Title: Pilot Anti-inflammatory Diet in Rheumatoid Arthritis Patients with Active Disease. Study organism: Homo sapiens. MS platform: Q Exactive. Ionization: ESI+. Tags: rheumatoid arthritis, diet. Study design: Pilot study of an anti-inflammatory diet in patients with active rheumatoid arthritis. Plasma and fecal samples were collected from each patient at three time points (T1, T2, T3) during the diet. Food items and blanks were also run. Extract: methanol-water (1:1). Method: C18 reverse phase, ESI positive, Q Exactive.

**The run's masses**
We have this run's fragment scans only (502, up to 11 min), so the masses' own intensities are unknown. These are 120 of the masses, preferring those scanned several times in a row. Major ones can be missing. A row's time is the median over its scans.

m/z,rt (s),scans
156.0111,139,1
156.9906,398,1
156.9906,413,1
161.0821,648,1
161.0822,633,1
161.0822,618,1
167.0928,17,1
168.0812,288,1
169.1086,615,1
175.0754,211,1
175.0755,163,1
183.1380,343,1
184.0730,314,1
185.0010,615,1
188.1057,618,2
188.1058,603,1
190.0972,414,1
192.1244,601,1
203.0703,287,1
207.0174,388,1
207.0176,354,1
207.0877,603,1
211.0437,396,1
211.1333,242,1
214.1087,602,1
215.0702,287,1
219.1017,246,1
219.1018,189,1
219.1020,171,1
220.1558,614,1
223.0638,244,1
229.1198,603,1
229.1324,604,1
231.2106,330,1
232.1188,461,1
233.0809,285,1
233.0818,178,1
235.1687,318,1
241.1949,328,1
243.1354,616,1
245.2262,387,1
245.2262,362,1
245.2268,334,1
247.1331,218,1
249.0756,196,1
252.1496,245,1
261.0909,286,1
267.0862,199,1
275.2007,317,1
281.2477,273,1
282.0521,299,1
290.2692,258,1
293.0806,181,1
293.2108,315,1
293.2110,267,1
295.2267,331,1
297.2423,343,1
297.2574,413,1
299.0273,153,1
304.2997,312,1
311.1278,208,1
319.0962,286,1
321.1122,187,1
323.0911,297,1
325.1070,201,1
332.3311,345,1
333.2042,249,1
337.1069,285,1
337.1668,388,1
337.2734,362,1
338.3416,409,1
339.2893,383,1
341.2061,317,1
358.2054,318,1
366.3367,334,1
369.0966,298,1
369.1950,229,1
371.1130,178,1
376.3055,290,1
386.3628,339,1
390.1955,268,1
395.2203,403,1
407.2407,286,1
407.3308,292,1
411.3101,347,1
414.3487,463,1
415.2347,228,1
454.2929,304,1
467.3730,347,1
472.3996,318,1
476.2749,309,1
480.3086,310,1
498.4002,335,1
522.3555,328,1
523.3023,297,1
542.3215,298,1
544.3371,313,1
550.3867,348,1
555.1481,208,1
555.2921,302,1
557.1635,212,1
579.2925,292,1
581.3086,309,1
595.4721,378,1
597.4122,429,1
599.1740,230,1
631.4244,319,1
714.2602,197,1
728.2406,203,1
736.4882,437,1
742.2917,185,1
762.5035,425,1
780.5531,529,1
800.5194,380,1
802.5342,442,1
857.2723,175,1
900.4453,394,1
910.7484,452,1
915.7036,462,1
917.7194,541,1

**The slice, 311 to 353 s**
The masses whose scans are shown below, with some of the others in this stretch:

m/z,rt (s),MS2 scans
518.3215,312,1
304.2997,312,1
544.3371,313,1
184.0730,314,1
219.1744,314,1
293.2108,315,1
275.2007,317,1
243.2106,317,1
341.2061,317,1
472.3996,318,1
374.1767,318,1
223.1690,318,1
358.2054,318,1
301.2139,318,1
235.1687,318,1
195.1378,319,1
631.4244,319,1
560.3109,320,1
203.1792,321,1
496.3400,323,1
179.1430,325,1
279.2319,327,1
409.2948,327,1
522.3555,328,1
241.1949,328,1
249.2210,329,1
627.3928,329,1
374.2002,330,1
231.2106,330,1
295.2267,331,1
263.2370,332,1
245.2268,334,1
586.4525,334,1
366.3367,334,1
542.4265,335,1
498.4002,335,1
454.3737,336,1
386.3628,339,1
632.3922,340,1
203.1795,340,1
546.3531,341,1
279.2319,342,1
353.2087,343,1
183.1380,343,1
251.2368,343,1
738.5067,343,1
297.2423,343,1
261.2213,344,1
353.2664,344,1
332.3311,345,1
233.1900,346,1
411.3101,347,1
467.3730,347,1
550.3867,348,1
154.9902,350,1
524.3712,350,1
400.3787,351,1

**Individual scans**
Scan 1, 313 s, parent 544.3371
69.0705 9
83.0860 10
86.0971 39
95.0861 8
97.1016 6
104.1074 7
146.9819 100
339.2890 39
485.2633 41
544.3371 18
Likely the lipid LPC 18:1 (C26H52NO7P, [M+Na]+). Confidence 0.88.
Peaks: 69.0705 C5H9+ | 83.0860 C6H11+ | 86.0971 C5H12N+ | 95.0861 C7H11+ | 97.1016 C7H13+ | 104.1074 C5H14NO+ | 146.9819 C2H5NaO4P+ | 485.2633 C23H43NaO7P+ loss of C3H9N | 544.3371 C26H52NNaO7P+ precursor

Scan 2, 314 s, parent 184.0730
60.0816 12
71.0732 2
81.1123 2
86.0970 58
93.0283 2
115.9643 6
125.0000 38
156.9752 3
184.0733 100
[M]+ of C5H15NO4P, probably Phosphocholine, C[N+](C)(C)CCOP(=O)([O-])O. Confidence 0.74.
Peaks: 60.0816 C3H10N+ protonated trimethylamine | 86.0970 C5H12N+ loss of H3PO4 | 125.0000 C2H6O4P+ loss of C3H9N | 184.0733 C5H15NO4P+ precursor
Structure candidates for C5H14NO4P [M]+, most likely first: Phosphocholine, C[N+](C)(C)CCOP(=O)([O-])O (0.74) | none of these (0.26)

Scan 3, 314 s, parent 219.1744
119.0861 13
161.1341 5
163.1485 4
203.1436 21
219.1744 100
Ion C15H23O+, likely [M+H]+ of C15H22O; structure open. Confidence 0.76.
Peaks: 119.0861 C9H11+ | 163.1485 C12H19+ loss of C3H4O | 203.1436 C14H19O+ loss of CH4 | 219.1744 C15H23O+ precursor

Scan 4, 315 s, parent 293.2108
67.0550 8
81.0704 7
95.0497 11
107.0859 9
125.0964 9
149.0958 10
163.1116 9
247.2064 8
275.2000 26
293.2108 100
Ion formula C18H29O3+; adduct and structure open. Confidence 1.00.
Peaks: 67.0550 C5H7+ | 81.0704 C6H9+ | 95.0497 C6H7O+ | 107.0859 C8H11+ | 125.0964 C8H13O+ | 149.0958 C10H13O+ | 163.1116 C11H15O+ | 247.2064 C17H27O+ loss of CH2O2 | 293.2108 C18H29O3+ precursor

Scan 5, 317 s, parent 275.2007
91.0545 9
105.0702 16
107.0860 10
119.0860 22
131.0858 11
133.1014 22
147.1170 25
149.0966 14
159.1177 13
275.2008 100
Ion formula C18H27O2+; adduct and structure open. Confidence 1.00. Class: Fatty Acyls.
Peaks: 91.0545 C7H7+ | 105.0702 C8H9+ | 107.0860 C8H11+ | 119.0860 C9H11+ | 131.0858 C10H11+ | 133.1014 C10H13+ | 147.1170 C11H15+ | 149.0966 C10H13O+ | 159.1177 C12H15+ | 275.2008 C18H27O2+ precursor

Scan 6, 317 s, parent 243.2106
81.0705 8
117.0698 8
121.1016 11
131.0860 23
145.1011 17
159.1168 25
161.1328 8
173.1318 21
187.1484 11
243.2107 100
Ion formula C18H27+; adduct and structure open. Confidence 1.00.
Peaks: 81.0705 C6H9+ | 117.0698 C9H9+ | 121.1016 C9H13+ | 131.0860 C10H11+ | 145.1011 C11H13+ loss of C7H14 | 159.1168 C12H15+ loss of C6H12 | 161.1328 C12H17+ loss of C6H10 | 187.1484 C14H19+ loss of C4H8 | 243.2107 C18H27+ precursor
Structure candidates for C18H28O [M+H-H2O]+, most likely first: CCC=CCC=CCC=CC=CC(O)CC=CCC (in silico) (0.04) | CCC=CCC=CC=CC(O)CC=CCC=CCC (in silico) (0.03) | CCC=CCC=CCC=CCC=CC=CC(O)CC (in silico) (0.03) | none of these (0.90)

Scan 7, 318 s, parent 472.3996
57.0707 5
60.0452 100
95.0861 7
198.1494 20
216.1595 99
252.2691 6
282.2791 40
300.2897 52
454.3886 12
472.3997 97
Tentatively the lipid Cer 27:1;O4 (C27H53NO5, [M+H]+). Confidence 0.68.
Peaks: 57.0707 C4H9+ | 60.0452 C2H6NO+ | 95.0861 C7H11+ | 198.1494 C11H20NO2+ | 216.1595 C11H22NO3+ | 252.2691 C17H34N+ | 282.2791 C18H36NO+ | 300.2897 C18H38NO2+ | 454.3886 C27H52NO4+ loss of H2O | 472.3997 C27H54NO5+ precursor

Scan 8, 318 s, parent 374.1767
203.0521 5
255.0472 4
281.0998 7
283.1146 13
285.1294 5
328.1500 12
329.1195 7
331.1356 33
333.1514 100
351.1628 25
Reads as metal adduct ion. Confidence 0.58.

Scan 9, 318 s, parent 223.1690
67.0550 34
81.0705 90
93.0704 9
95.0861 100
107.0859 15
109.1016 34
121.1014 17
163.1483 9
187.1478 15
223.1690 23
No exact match. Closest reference: FA 17:2;O ([M+H-H2O]+ 265.2162), shifted by -42.0470 (-C3H6). Ion formula C14H23O2+. Treat the relationship as a lead only.
Peaks: 67.0550 C5H7+ | 81.0705 C6H9+ | 93.0704 C7H9+ | 95.0861 C7H11+ | 107.0859 C8H11+ | 109.1016 C8H13+ | 121.1014 C9H13+ | 163.1483 C12H19+ loss of C2H4O2 | 187.1478 C14H19+ loss of 2 H2O | 223.1690 C14H23O2+ precursor

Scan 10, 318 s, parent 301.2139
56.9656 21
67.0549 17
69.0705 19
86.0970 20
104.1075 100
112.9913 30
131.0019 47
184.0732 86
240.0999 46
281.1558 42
Low-mass fragments fit 104.1075 C5H14NO+, 86.0970 C5H12N+, 69.0705 C5H9+, 67.0549 C5H7+. Commonly read as 104.1075 (choline), though other structures fit. No formula scored well. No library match.

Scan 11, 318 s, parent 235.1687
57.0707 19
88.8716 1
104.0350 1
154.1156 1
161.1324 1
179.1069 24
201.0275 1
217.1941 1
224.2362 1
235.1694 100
[M+H]+ of C15H22O2, probably 3,5-Ditert-butyl-4-hydroxybenzaldehyde, CC(C)(C)c1cc(C=O)cc(C(C)(C)C)c1O. Confidence 0.86.
Peaks: 57.0707 C4H9+ (*C(C)(C)C) | 161.1324 C12H17+ loss of C3H6O2 | 179.1069 C11H15O2+ (*c1cc(C=O)cc(C(C)(C)C)c1O) | 235.1694 C15H23O2+ precursor
Structure candidates for C15H22O2 [M+H]+, most likely first: 3,5-Ditert-butyl-4-hydroxybenzaldehyde, CC(C)(C)c1cc(C=O)cc(C(C)(C)C)c1O (0.86) | 3,5-Di-tert-butylsalicylaldehyde, CC(C)(C)c1cc(C=O)c(O)c(C(C)(C)C)c1 (0.06) | none of these (0.08)

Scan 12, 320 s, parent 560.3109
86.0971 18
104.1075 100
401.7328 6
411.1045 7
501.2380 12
Likely the lipid LPC 18:1 (C26H52NO7P, [M+K]+). Confidence 0.89.
Peaks: 86.0971 C5H12N+ | 104.1075 C5H14NO+ | 501.2380 C23H43KO7P+ loss of C3H9N

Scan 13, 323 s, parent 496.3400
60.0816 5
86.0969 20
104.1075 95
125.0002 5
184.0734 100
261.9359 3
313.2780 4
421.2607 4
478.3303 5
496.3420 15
lysophosphatidylcholine; LPC 16:0; C24H50NO7P; [M+H]+.
Peaks: 60.0816 C3H10N+ | 86.0969 C5H12N+ | 104.1075 C5H14NO+ | 125.0002 C2H6O4P+ | 184.0734 C5H15NO4P+ | 478.3303 C24H49NO6P+ loss of H2O | 496.3420 C24H51NO7P+ precursor

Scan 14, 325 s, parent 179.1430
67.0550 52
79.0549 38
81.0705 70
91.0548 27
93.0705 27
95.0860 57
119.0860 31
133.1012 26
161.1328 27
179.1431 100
Ion formula C12H19O+; adduct and structure open. Confidence 0.99.
Peaks: 67.0550 C5H7+ | 79.0549 C6H7+ | 81.0705 C6H9+ loss of C6H10O | 91.0548 C7H7+ loss of C5H12O | 93.0705 C7H9+ loss of C5H10O | 95.0860 C7H11+ loss of C5H8O | 119.0860 C9H11+ loss of C3H8O | 133.1012 C10H13+ loss of C2H6O | 161.1328 C12H17+ loss of H2O | 179.1431 C12H19O+ precursor

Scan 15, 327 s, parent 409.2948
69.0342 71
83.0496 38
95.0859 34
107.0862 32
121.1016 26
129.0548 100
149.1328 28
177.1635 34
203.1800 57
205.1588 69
Tentative composition C24H41O5+. Confidence 0.88. Class: Prenol lipids.
Peaks: 69.0342 C4H5O+ | 83.0496 C5H7O+ | 95.0859 C7H11+ | 107.0862 C8H11+ | 121.1016 C9H13+ | 129.0548 C6H9O3+ | 149.1328 C11H17+ | 177.1635 C13H21+ | 203.1800 C15H23+ | 205.1588 C14H21O+
Structure candidates for C24H40O5 [M+H]+, most likely first: Tasnemoxide A, CC1=C(CCC(C)(O)C=CCC2(C)CCC(C(C)C(=O)O)OO2)C(C)(C)CCC1 (0.15) | Negombatoperoxide a, CC(=CCCC1(C)CCC(C(C)C(=O)O)OO1)CCC12OC1(C)CCCC2(C)C (0.06) | none of these (0.79)

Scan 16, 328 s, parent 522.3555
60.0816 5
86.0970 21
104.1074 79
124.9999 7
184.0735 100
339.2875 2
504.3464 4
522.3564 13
Lipid: LPC 18:1 (C26H52NO7P, [M+H]+).
Peaks: 60.0816 C3H10N+ | 86.0970 C5H12N+ | 104.1074 C5H14NO+ | 124.9999 C2H6O4P+ | 184.0735 C5H15NO4P+ | 522.3564 C26H53NO7P+ precursor

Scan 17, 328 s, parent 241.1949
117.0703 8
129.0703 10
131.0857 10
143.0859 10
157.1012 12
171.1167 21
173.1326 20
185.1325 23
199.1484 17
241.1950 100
Ion formula C18H25+; adduct and structure open. Confidence 0.99.
Peaks: 117.0703 C9H9+ | 129.0703 C10H9+ | 131.0857 C10H11+ | 143.0859 C11H11+ loss of C7H14 | 157.1012 C12H13+ loss of C6H12 | 171.1167 C13H15+ loss of C5H10 | 173.1326 C13H17+ loss of C5H8 | 185.1325 C14H17+ loss of C4H8 | 199.1484 C15H19+ loss of C3H6 | 241.1950 C18H25+ precursor

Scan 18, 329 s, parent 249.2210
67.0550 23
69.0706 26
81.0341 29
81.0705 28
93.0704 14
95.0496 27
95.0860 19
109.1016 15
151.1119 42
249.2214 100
Ion formula C17H29O+; adduct and structure open. Confidence 0.98.
Peaks: 67.0550 C5H7+ | 69.0706 C5H9+ | 81.0341 C5H5O+ | 81.0705 C6H9+ | 93.0704 C7H9+ | 95.0496 C6H7O+ | 95.0860 C7H11+ | 109.1016 C8H13+ | 151.1119 C10H15O+ loss of C7H14 | 249.2214 C17H29O+ precursor

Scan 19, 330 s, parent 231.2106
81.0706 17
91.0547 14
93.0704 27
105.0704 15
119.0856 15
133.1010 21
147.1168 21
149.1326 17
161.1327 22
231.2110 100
Ion formula C17H27+; adduct and structure open. Confidence 1.00.
Peaks: 81.0706 C6H9+ | 91.0547 C7H7+ | 93.0704 C7H9+ | 105.0704 C8H9+ | 119.0856 C9H11+ | 133.1010 C10H13+ loss of C7H14 | 147.1168 C11H15+ loss of C6H12 | 149.1326 C11H17+ loss of C6H10 | 161.1327 C12H17+ loss of C5H10 | 231.2110 C17H27+ precursor

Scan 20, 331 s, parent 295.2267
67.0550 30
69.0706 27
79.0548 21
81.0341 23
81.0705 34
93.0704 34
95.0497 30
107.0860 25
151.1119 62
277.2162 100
Tentatively the lipid FA 18:3;O (C18H30O3, [M+H]+). Confidence 0.56.
Peaks: 67.0550 C5H7+ | 69.0706 C5H9+ | 79.0548 C6H7+ | 81.0341 C5H5O+ | 81.0705 C6H9+ | 93.0704 C7H9+ | 95.0497 C6H7O+ | 107.0860 C8H11+ | 151.1119 C10H15O+ | 277.2162 C18H29O2+ loss of H2O

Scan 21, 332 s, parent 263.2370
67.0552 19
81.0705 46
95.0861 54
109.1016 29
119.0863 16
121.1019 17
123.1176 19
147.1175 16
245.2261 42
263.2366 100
Ion formula C18H31O+; adduct and structure open. Confidence 1.00. Class: Fatty Acyls.
Peaks: 67.0552 C5H7+ | 81.0705 C6H9+ | 95.0861 C7H11+ | 109.1016 C8H13+ | 119.0863 C9H11+ | 121.1019 C9H13+ | 123.1176 C9H15+ | 147.1175 C11H15+ | 245.2261 C18H29+ loss of H2O | 263.2366 C18H31O+ precursor

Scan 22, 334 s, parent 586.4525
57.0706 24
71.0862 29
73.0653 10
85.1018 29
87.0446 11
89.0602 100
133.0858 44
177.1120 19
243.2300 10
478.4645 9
Tentatively CCCCCCCCCCCOCCOCCOCCOCCOCCOCCOCCOCCOCCO or a related isomer (C29H60O10, [M+NH4]+). Confidence 0.53. Class: Organooxygen compounds.
Peaks: 57.0706 C4H9+ | 71.0862 C5H11+ | 73.0653 C4H9O+ | 85.1018 C6H13+ | 87.0446 C4H7O2+ | 89.0602 C4H9O2+ | 133.0858 C6H13O3+ | 177.1120 C8H17O4+

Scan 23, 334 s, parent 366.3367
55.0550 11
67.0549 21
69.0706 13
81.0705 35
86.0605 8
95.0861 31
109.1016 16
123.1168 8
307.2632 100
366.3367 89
Ion formula C23H44NO2+; adduct and structure open. Confidence 1.00.
Peaks: 55.0550 C4H7+ | 67.0549 C5H7+ | 69.0706 C5H9+ | 81.0705 C6H9+ | 86.0605 C4H8NO+ | 95.0861 C7H11+ | 109.1016 C8H13+ | 123.1168 C9H15+ | 307.2632 C20H35O2+ loss of C3H9N | 366.3367 C23H44NO2+ precursor

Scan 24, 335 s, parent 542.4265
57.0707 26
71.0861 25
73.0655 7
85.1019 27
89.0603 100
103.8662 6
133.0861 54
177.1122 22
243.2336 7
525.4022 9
Tentatively CCCCCCCCCCCOCCOCCOCCOCCOCCOCCOCCOCCO or a related isomer (C27H56O9, [M+NH4]+). Confidence 0.60. Class: Organooxygen compounds.
Peaks: 57.0707 C4H9+ | 71.0861 C5H11+ | 73.0655 C4H9O+ | 85.1019 C6H13+ | 89.0603 C4H9O2+ | 133.0861 C6H13O3+ | 177.1122 C8H17O4+ | 525.4022 C27H57O9+ loss of NH3

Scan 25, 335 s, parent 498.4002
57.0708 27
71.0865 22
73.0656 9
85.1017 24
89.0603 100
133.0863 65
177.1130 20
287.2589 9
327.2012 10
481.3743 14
Tentatively CCCCCCCCCCCOCCOCCOCCOCCOCCOCCOCCO or a related isomer (C25H52O8, [M+NH4]+). Confidence 0.69. Class: Organooxygen compounds.
Peaks: 57.0708 C4H9+ | 71.0865 C5H11+ | 73.0656 C4H9O+ | 85.1017 C6H13+ | 89.0603 C4H9O2+ | 133.0863 C6H13O3+ | 177.1130 C8H17O4+ | 327.2012 C14H31O8+ | 481.3743 C25H53O8+ loss of NH3

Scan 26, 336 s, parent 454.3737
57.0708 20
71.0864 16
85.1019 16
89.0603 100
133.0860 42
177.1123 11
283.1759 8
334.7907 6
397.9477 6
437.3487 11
Tentatively CCCCCCCCCCCOCCOCCOCCOCCOCCOCCO or a related isomer (C23H48O7, [M+NH4]+). Confidence 0.65. Class: Organooxygen compounds.
Peaks: 57.0708 C4H9+ | 71.0864 C5H11+ | 85.1019 C6H13+ | 89.0603 C4H9O2+ | 133.0860 C6H13O3+ | 177.1123 C8H17O4+ | 283.1759 C12H27O7+ | 437.3487 C23H49O7+ loss of NH3

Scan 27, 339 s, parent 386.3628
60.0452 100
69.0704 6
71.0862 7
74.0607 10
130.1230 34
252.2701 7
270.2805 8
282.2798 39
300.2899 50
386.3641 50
Ion formula C23H48NO3+; adduct and structure open. Confidence 0.96.
Peaks: 60.0452 C2H6NO+ | 69.0704 C5H9+ | 71.0862 C5H11+ | 74.0607 C3H8NO+ | 130.1230 C7H16NO+ | 252.2701 C17H34N+ | 270.2805 C17H36NO+ | 282.2798 C18H36NO+ | 300.2899 C18H38NO2+ loss of C5H10O | 386.3641 C23H48NO3+ precursor

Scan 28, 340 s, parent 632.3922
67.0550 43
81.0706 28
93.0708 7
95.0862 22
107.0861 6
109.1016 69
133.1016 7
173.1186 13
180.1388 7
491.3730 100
Ion formula C32H59NO9P+; adduct and structure open. Confidence 0.96. Class: Glycerophospholipids.
Peaks: 67.0550 C5H7+ | 81.0706 C6H9+ | 93.0708 C7H9+ | 95.0862 C7H11+ | 107.0861 C8H11+ | 109.1016 C8H13+ | 133.1016 C10H13+ | 173.1186 C9H17O3+ | 180.1388 C11H18NO+ | 491.3730 C30H51O5+

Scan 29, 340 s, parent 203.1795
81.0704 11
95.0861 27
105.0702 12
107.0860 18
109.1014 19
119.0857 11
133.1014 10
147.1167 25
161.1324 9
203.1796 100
Ion formula C15H23+; adduct and structure open. Confidence 1.00.
Peaks: 81.0704 C6H9+ | 95.0861 C7H11+ | 105.0702 C8H9+ loss of C7H14 | 107.0860 C8H11+ loss of C7H12 | 109.1014 C8H13+ loss of C7H10 | 119.0857 C9H11+ loss of C6H12 | 133.1014 C10H13+ loss of C5H10 | 147.1167 C11H15+ loss of C4H8 | 161.1324 C12H17+ loss of C3H6 | 203.1796 C15H23+ precursor

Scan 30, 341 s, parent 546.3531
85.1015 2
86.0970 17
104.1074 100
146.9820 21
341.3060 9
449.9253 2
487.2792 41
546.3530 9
[M+Na]+ of LPC 18:0, C26H54NO7P; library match, given at the level the spectrum supports. Compound class: lysophosphatidylcholine.
Peaks: 85.1015 C6H13+ | 86.0970 C5H12N+ | 104.1074 C5H14NO+ | 146.9820 C2H5NaO4P+ | 341.3060 C21H41O3+ | 487.2792 C23H45NaO7P+ loss of C3H9N | 546.3530 C26H54NNaO7P+ precursor

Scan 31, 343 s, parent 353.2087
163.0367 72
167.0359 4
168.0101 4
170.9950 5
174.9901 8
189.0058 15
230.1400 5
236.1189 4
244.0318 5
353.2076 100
Tentative composition C21H30NaO3+. Another ion of the same compound would help confirm this. Confidence 0.68.
Peaks: 163.0367 C7H8NaO3+ | 353.2076 C21H30NaO3+ precursor

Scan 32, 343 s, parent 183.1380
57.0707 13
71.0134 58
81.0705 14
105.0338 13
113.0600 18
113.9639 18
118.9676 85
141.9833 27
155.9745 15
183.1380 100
Tentative composition C11H19O2+.

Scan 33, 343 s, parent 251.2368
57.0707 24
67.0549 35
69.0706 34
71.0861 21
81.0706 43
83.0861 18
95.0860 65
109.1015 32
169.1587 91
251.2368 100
Ion formula C17H31O+; adduct and structure open. Confidence 1.00. Class: Organooxygen compounds.
Peaks: 57.0707 C4H9+ | 67.0549 C5H7+ | 69.0706 C5H9+ | 71.0861 C5H11+ | 81.0706 C6H9+ | 83.0861 C6H11+ | 95.0860 C7H11+ | 109.1015 C8H13+ | 169.1587 C11H21O+ loss of C6H10 | 251.2368 C17H31O+ precursor

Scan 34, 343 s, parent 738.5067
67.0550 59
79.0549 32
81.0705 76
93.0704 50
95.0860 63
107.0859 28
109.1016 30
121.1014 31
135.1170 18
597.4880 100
PE 36:5, C41H72NO8P, [M+H]+; phosphatidylethanolamine by its class-specific fragments. Sum composition; the individual chains are not resolved.
Peaks: 67.0550 C5H7+ | 79.0549 C6H7+ | 81.0705 C6H9+ | 93.0704 C7H9+ | 95.0860 C7H11+ | 107.0859 C8H11+ | 109.1016 C8H13+ | 121.1014 C9H13+ | 135.1170 C10H15+

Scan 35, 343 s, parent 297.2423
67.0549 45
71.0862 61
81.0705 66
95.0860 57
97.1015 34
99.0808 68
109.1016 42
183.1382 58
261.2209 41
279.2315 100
Ion formula C18H33O3+; adduct and structure open. Confidence 1.00.
Peaks: 67.0549 C5H7+ | 71.0862 C5H11+ | 81.0705 C6H9+ | 95.0860 C7H11+ | 97.1015 C7H13+ | 99.0808 C6H11O+ | 109.1016 C8H13+ | 183.1382 C11H19O2+ | 261.2209 C18H29O+ loss of 2 H2O | 279.2315 C18H31O2+ loss of H2O

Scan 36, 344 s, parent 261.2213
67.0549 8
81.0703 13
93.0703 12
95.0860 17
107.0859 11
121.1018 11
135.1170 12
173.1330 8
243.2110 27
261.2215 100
Ion formula C18H29O+; adduct and structure open. Confidence 1.00.
Peaks: 67.0549 C5H7+ | 81.0703 C6H9+ | 93.0703 C7H9+ | 95.0860 C7H11+ | 107.0859 C8H11+ | 121.1018 C9H13+ | 135.1170 C10H15+ | 173.1330 C13H17+ loss of C5H12O | 243.2110 C18H27+ loss of H2O | 261.2215 C18H29O+ precursor

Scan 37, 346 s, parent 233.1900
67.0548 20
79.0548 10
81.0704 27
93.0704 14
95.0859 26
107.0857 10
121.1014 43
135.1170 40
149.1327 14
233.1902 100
Ion formula C16H25O+; adduct and structure open. Confidence 1.00.
Peaks: 67.0548 C5H7+ | 79.0548 C6H7+ | 81.0704 C6H9+ | 93.0704 C7H9+ | 95.0859 C7H11+ | 107.0857 C8H11+ | 121.1014 C9H13+ | 135.1170 C10H15+ loss of C6H10O | 149.1327 C11H17+ loss of C5H8O | 233.1902 C16H25O+ precursor
Structure candidates for C16H24O [M+H]+, most likely first: 1-(2,6,6-Trimethyl-2-cyclohexen-1-yl)-1,6-heptadien-3-one, C=CCCC(=O)C=CC1C(C)=CCCC1(C)C (0.07) | 2,6-ditert-butyl-4-ethenylphenol, C=Cc1cc(C(C)(C)C)c(O)c(C(C)(C)C)c1 (0.05) | none of these (0.88)

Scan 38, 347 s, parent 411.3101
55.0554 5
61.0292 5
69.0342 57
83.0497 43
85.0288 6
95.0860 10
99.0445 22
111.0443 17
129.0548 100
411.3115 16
Ion formula C24H43O5+; adduct and structure open. Confidence 0.93.
Peaks: 61.0292 C2H5O2+ | 69.0342 C4H5O+ | 83.0497 C5H7O+ | 85.0288 C4H5O2+ | 95.0860 C7H11+ | 99.0445 C5H7O2+ | 111.0443 C6H7O2+ | 129.0548 C6H9O3+ | 411.3115 C24H43O5+ precursor

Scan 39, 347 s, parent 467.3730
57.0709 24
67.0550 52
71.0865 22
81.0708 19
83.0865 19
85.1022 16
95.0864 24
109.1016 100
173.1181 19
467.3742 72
Tentative composition C28H51O5+. Confidence 0.81.
Peaks: 57.0709 C4H9+ | 67.0550 C5H7+ | 71.0865 C5H11+ | 81.0708 C6H9+ | 83.0865 C6H11+ | 85.1022 C6H13+ | 95.0864 C7H11+ | 109.1016 C8H13+ | 173.1181 C9H17O3+ | 467.3742 C28H51O5+ precursor

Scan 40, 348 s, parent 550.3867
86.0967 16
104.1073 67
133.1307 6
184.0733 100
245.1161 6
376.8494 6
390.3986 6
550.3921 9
[M+H]+ of LPC 20:1, C28H56NO7P (rule-based lipid annotation).
Peaks: 86.0967 C5H12N+ | 104.1073 C5H14NO+ | 184.0733 C5H15NO4P+ | 245.1161 C8H22O6P+ | 550.3921 C28H57NO7P+ precursor

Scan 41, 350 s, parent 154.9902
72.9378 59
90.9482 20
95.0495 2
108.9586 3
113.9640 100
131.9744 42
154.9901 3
Reads as inorganic or metal-containing ion. Confidence 0.80.

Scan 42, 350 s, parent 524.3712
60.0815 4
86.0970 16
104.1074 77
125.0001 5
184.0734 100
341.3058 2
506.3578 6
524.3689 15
Fragments are those of a lysophosphatidylcholine. Mass fits LPC 18:0, C26H54NO7P, as [M+H]+.
Peaks: 60.0815 C3H10N+ | 86.0970 C5H12N+ | 104.1074 C5H14NO+ | 125.0001 C2H6O4P+ | 184.0734 C5H15NO4P+ | 524.3689 C26H55NO7P+ precursor

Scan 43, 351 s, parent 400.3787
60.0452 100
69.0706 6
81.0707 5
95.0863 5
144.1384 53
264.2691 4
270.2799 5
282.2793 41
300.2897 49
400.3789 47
Ion C24H50NO3+, likely [M+H]+ of C24H49NO3; structure open. Confidence 0.80.
Peaks: 60.0452 C2H6NO+ | 69.0706 C5H9+ | 81.0707 C6H9+ | 95.0863 C7H11+ | 144.1384 C8H18NO+ | 270.2799 C17H36NO+ | 282.2793 C18H36NO+ | 300.2897 C18H38NO2+ | 400.3789 C24H50NO3+ precursor

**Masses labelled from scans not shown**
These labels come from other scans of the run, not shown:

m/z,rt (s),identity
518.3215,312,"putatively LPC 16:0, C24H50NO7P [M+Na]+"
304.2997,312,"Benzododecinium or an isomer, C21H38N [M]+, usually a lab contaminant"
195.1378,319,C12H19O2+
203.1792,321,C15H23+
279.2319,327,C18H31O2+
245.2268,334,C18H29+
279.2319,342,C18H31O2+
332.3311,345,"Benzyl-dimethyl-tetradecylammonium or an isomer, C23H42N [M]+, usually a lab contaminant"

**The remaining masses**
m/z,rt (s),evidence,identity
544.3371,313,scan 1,"likely LPC 18:1, C26H52NO7P [M+Na]+"
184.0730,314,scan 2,"likely Phosphocholine, C5H15NO4P [M]+"
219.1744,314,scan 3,probably C15H22O [M+H]+
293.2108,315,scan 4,C18H29O3+
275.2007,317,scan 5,C18H27O2+
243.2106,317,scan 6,C18H27+
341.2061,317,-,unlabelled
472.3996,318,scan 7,"tentatively Cer 27:1;O4, C27H53NO5 [M+H]+"
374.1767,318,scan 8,probably a metal adduct ion
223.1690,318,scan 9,C14H23O2+
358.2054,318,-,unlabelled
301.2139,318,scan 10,unlabelled
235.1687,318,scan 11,"likely 3,5-Ditert-butyl-4-hydroxybenzaldehyde, C15H22O2 [M+H]+, usually a lab contaminant"
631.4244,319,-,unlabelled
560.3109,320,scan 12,"likely LPC 18:1, C26H52NO7P [M+K]+"
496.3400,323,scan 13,"LPC 16:0, C24H50NO7P [M+H]+"
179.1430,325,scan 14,C12H19O+
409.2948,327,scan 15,tentatively C24H41O5+
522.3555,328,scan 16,"LPC 18:1, C26H52NO7P [M+H]+"
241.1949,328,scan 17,C18H25+
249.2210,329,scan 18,C17H29O+
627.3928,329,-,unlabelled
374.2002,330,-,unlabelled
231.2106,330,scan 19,C17H27+
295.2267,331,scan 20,"tentatively FA 18:3;O, C18H30O3 [M+H]+"
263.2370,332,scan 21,C18H31O+
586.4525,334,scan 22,"tentatively CCCCCCCCCCCOCCOCCOCCOCCOCCOCCOCCOCCOCCO or an isomer, C29H60O10 [M+NH4]+, usually a lab contaminant"
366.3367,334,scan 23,C23H44NO2+
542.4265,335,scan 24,"tentatively CCCCCCCCCCCOCCOCCOCCOCCOCCOCCOCCOCCO or an isomer, C27H56O9 [M+NH4]+, usually a lab contaminant"
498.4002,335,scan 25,"tentatively CCCCCCCCCCCOCCOCCOCCOCCOCCOCCOCCO or an isomer, C25H52O8 [M+NH4]+, usually a lab contaminant"
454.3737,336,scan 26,"tentatively CCCCCCCCCCCOCCOCCOCCOCCOCCOCCO or an isomer, C23H48O7 [M+NH4]+, usually a lab contaminant"
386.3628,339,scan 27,C23H48NO3+
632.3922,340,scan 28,C32H59NO9P+
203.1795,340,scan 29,C15H23+
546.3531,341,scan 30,"putatively LPC 18:0, C26H54NO7P [M+Na]+"
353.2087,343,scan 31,tentatively C21H30NaO3+
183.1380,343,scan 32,tentatively C11H19O2+
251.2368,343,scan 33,C17H31O+
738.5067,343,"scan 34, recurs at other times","PE 36:5, C41H72NO8P [M+H]+ (perhaps background, or a peak's tail)"
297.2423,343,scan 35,C18H33O3+
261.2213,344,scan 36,C18H29O+
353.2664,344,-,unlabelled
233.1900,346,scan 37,C16H25O+
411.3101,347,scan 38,C24H43O5+
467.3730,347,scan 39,tentatively C28H51O5+
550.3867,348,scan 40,"LPC 20:1, C28H56NO7P [M+H]+"
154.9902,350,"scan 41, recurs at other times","probably an inorganic or metal-containing ion (perhaps background, or a peak's tail)"
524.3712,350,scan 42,"LPC 18:0, C26H54NO7P [M+H]+"
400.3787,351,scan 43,probably C24H49NO3 [M+H]+